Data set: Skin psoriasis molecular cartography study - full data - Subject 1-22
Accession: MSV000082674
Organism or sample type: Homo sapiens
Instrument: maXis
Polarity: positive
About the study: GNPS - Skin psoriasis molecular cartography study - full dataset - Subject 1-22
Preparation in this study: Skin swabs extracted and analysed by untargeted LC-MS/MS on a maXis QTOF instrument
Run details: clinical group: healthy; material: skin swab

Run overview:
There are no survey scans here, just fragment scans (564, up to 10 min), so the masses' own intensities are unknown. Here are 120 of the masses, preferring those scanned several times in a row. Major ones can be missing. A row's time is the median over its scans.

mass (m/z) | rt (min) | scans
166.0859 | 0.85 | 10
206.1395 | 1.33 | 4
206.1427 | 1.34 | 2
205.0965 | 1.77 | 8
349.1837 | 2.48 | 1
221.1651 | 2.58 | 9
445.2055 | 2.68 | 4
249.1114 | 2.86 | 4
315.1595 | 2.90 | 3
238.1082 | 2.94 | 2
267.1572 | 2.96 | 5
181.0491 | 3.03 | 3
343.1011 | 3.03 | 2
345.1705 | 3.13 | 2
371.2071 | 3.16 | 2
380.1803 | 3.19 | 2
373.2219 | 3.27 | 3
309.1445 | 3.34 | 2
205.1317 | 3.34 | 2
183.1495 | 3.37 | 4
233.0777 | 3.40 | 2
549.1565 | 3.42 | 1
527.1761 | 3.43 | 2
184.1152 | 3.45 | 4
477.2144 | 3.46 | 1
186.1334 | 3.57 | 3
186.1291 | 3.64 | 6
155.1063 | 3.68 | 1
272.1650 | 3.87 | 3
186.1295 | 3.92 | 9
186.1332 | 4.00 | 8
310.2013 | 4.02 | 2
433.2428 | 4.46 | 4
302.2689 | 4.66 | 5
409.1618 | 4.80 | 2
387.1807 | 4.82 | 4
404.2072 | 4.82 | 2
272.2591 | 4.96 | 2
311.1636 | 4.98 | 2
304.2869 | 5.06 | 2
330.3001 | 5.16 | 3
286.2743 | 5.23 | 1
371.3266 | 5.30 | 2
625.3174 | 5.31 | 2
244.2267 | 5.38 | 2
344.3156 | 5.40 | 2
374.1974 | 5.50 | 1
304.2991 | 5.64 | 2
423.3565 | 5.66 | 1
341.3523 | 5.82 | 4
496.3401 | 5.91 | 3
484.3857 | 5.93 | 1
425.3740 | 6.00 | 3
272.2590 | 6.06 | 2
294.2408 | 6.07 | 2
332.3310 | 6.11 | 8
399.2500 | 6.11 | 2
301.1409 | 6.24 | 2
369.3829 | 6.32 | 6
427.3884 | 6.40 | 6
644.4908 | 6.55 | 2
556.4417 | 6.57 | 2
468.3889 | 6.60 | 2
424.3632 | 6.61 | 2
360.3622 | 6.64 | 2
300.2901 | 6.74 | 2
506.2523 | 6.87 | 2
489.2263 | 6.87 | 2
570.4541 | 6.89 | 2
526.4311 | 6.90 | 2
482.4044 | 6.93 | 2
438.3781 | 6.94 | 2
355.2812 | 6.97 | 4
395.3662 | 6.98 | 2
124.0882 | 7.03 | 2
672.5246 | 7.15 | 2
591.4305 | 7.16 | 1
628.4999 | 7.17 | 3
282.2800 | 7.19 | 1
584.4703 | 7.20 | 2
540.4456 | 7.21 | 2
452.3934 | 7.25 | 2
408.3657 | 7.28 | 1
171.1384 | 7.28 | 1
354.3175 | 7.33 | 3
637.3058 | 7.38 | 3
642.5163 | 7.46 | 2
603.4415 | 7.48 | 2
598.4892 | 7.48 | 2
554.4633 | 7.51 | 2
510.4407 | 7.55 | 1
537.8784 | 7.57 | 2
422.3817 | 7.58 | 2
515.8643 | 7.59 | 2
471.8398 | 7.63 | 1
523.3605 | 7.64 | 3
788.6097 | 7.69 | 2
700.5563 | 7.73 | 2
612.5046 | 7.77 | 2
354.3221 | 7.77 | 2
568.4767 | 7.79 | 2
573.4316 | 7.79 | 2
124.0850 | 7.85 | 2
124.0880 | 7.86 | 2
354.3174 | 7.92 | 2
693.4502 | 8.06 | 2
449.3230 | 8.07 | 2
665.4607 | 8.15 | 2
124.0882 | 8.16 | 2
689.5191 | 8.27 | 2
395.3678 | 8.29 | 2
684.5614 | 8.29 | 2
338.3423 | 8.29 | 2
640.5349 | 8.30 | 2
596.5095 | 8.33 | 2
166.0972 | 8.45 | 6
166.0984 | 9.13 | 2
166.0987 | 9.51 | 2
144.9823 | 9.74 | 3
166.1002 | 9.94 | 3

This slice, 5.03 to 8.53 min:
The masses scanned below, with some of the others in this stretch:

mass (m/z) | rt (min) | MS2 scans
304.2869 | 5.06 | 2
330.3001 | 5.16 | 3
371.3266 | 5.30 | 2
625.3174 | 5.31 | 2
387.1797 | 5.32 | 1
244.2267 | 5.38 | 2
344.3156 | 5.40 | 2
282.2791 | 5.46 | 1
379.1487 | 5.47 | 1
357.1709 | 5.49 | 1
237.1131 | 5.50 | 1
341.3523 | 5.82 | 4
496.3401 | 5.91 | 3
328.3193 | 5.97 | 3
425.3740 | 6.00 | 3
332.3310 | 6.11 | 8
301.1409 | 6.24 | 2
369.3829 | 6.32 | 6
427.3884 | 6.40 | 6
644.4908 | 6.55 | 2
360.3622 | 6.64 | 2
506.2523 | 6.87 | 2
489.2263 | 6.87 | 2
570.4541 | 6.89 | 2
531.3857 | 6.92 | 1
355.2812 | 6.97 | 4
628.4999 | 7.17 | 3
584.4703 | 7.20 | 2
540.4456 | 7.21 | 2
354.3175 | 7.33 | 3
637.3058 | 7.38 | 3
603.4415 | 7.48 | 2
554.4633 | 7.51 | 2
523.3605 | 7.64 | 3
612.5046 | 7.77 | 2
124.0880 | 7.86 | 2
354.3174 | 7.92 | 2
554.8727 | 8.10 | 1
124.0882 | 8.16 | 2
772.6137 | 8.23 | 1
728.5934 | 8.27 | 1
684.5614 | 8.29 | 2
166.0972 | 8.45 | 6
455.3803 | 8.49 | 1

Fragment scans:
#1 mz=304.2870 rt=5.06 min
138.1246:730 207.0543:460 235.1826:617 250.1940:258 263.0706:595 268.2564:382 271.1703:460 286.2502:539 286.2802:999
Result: Ion formula probably C17H38NO3+. A better scan would help confirm this.

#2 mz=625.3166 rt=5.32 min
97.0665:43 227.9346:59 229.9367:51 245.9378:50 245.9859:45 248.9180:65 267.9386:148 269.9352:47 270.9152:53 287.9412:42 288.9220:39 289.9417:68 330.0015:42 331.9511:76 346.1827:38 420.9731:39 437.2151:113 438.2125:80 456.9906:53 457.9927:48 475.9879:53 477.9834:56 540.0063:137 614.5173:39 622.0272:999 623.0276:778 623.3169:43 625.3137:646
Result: Ion formula probably C30H50NaO12+. A better scan would help confirm this. Some main peaks are unassigned, so the spectrum may be mixed.

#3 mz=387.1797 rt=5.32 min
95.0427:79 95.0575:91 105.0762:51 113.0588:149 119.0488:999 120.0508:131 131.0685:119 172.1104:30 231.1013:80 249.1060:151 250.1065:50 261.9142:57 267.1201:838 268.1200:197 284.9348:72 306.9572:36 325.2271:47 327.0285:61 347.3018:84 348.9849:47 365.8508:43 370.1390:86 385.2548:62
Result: Ion formula probably C22H27O6+. A better scan would help confirm this.

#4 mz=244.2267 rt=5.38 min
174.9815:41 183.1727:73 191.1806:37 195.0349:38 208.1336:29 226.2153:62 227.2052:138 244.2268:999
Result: Composition C14H30NO2+; not identified further. A better scan would help confirm this.

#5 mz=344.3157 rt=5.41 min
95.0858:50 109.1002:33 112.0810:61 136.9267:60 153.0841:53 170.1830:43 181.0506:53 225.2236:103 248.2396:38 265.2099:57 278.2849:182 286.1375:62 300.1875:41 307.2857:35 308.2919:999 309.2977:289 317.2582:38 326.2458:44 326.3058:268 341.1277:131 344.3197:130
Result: Composition C20H42NO3+; not identified further. A better scan would help confirm this.

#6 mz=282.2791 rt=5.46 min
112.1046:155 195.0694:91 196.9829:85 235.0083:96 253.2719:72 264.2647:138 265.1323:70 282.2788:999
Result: Ion formula probably C18H36NO+.

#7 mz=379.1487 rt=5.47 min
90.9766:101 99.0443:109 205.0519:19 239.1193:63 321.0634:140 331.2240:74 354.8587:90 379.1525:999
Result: Ion formula probably C21H24NaO5+. Another ion of the same compound would help confirm this.

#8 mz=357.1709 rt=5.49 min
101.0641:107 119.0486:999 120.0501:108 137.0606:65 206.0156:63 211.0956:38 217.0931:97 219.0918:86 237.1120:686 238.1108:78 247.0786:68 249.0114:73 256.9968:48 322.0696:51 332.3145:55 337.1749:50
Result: Ion formula probably C21H25O5+. A better scan would help confirm this. Estimated probability 0.78.
Peak assignments:
  119.0486 C8H7O+
  137.0606 C8H9O2+
  237.1120 C13H17O4+

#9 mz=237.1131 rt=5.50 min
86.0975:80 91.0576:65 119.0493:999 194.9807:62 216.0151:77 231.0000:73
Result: Composition C13H17O4+; not identified further. A better scan would help confirm this. Estimated probability 0.96.
Peak assignments:
  119.0493 C8H7O+

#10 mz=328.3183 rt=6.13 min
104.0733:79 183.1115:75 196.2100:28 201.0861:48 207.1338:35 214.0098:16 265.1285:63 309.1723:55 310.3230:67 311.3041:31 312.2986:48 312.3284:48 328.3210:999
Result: Ion formula probably C20H42NO2+. A better scan would help confirm this.

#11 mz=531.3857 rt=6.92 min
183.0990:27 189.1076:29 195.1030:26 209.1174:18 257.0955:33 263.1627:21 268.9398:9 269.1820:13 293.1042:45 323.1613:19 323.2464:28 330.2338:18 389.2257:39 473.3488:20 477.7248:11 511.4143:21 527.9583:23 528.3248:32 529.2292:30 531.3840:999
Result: Ion formula probably C27H56NaO8+. Another ion of the same compound would help confirm this.

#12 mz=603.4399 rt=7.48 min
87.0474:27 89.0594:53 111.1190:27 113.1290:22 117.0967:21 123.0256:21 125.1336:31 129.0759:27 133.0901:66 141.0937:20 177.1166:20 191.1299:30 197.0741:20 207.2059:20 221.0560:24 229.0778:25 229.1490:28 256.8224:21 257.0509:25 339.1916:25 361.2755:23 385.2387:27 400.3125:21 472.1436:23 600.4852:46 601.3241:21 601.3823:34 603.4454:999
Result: Ion formula probably C31H64NaO9+. Another ion of the same compound would help confirm this.

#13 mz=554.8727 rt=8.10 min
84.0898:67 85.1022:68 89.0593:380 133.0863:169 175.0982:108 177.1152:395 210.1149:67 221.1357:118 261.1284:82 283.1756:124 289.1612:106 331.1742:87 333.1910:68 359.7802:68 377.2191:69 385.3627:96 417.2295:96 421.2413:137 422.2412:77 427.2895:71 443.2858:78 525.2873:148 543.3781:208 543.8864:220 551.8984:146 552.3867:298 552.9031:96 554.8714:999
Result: Small ions: 89.0593 C4H9O2+, 85.1022 C6H13+. Possible markers: 89.0593 (polyethylene glycol unit).

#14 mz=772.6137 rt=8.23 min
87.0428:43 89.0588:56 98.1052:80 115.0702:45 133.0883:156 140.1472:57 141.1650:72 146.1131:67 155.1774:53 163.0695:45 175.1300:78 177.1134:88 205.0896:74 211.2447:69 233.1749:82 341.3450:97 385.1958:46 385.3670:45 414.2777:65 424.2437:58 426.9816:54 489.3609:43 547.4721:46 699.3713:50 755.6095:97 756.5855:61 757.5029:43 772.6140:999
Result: Small ions: 89.0588 C4H9O2+, 87.0428 C4H7O2+. Possible markers: 89.0588 (polyethylene glycol unit).

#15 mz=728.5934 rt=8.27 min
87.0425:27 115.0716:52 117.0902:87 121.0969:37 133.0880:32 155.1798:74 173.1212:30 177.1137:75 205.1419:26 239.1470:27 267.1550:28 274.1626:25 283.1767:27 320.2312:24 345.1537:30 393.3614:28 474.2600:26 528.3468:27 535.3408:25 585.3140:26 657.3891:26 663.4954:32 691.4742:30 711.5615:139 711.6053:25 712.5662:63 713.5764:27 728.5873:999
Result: Ion formula probably C38H82NO11+. A better scan would help confirm this.

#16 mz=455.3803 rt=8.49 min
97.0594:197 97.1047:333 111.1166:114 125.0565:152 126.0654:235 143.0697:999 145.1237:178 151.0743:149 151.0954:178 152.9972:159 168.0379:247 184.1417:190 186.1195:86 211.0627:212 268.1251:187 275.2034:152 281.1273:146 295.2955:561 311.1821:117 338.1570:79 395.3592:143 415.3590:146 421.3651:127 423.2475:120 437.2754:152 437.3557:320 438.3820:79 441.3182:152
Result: Losses from the precursor: C2H4O2 to 395.3592. Small ions: 111.1166 C8H15+.

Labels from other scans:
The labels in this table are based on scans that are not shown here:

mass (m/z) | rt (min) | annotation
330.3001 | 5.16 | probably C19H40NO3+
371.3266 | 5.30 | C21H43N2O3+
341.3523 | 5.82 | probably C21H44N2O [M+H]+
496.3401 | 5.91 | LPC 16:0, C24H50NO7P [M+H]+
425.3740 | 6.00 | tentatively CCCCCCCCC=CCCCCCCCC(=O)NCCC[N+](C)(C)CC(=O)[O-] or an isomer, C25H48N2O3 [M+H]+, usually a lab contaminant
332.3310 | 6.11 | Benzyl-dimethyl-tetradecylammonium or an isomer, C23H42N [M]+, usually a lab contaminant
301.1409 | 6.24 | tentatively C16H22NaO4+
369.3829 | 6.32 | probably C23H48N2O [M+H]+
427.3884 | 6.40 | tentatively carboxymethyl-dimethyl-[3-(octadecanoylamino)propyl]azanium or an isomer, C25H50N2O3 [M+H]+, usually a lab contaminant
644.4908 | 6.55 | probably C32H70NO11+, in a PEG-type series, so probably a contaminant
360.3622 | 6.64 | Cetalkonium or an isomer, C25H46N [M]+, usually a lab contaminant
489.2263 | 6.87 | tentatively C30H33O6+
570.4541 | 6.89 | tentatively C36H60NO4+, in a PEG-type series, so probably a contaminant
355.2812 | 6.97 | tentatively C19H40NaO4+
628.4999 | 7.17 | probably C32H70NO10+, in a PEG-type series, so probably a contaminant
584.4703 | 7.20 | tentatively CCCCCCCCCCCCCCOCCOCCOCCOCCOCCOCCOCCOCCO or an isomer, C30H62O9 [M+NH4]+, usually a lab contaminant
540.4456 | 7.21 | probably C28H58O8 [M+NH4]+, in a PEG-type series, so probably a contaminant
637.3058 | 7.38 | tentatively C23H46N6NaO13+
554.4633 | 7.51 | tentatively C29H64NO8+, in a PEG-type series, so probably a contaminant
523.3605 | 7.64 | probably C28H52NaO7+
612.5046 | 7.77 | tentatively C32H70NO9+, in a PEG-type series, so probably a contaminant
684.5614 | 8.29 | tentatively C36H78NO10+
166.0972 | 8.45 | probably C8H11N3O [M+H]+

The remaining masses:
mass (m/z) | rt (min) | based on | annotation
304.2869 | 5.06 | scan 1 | tentatively C17H38NO3+
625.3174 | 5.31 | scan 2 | tentatively C30H50NaO12+ (the spectrum may be mixed)
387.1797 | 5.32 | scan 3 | tentatively C22H27O6+
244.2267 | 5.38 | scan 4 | probably C14H30NO2+
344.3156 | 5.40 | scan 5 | probably C20H42NO3+
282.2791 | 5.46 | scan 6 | tentatively C18H36NO+
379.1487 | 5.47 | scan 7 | tentatively C21H24NaO5+
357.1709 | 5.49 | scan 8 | tentatively C21H25O5+
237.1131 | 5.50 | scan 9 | probably C13H17O4+
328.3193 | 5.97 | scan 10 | tentatively C20H42NO2+
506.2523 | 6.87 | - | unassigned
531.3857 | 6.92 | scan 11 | tentatively C27H56NaO8+
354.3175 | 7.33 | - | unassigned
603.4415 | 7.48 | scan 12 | tentatively C31H64NaO9+
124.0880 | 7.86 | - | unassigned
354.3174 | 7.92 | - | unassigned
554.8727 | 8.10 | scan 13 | unassigned
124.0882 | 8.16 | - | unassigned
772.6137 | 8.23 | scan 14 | unassigned
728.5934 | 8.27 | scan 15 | tentatively C38H82NO11+
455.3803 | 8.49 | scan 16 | unassigned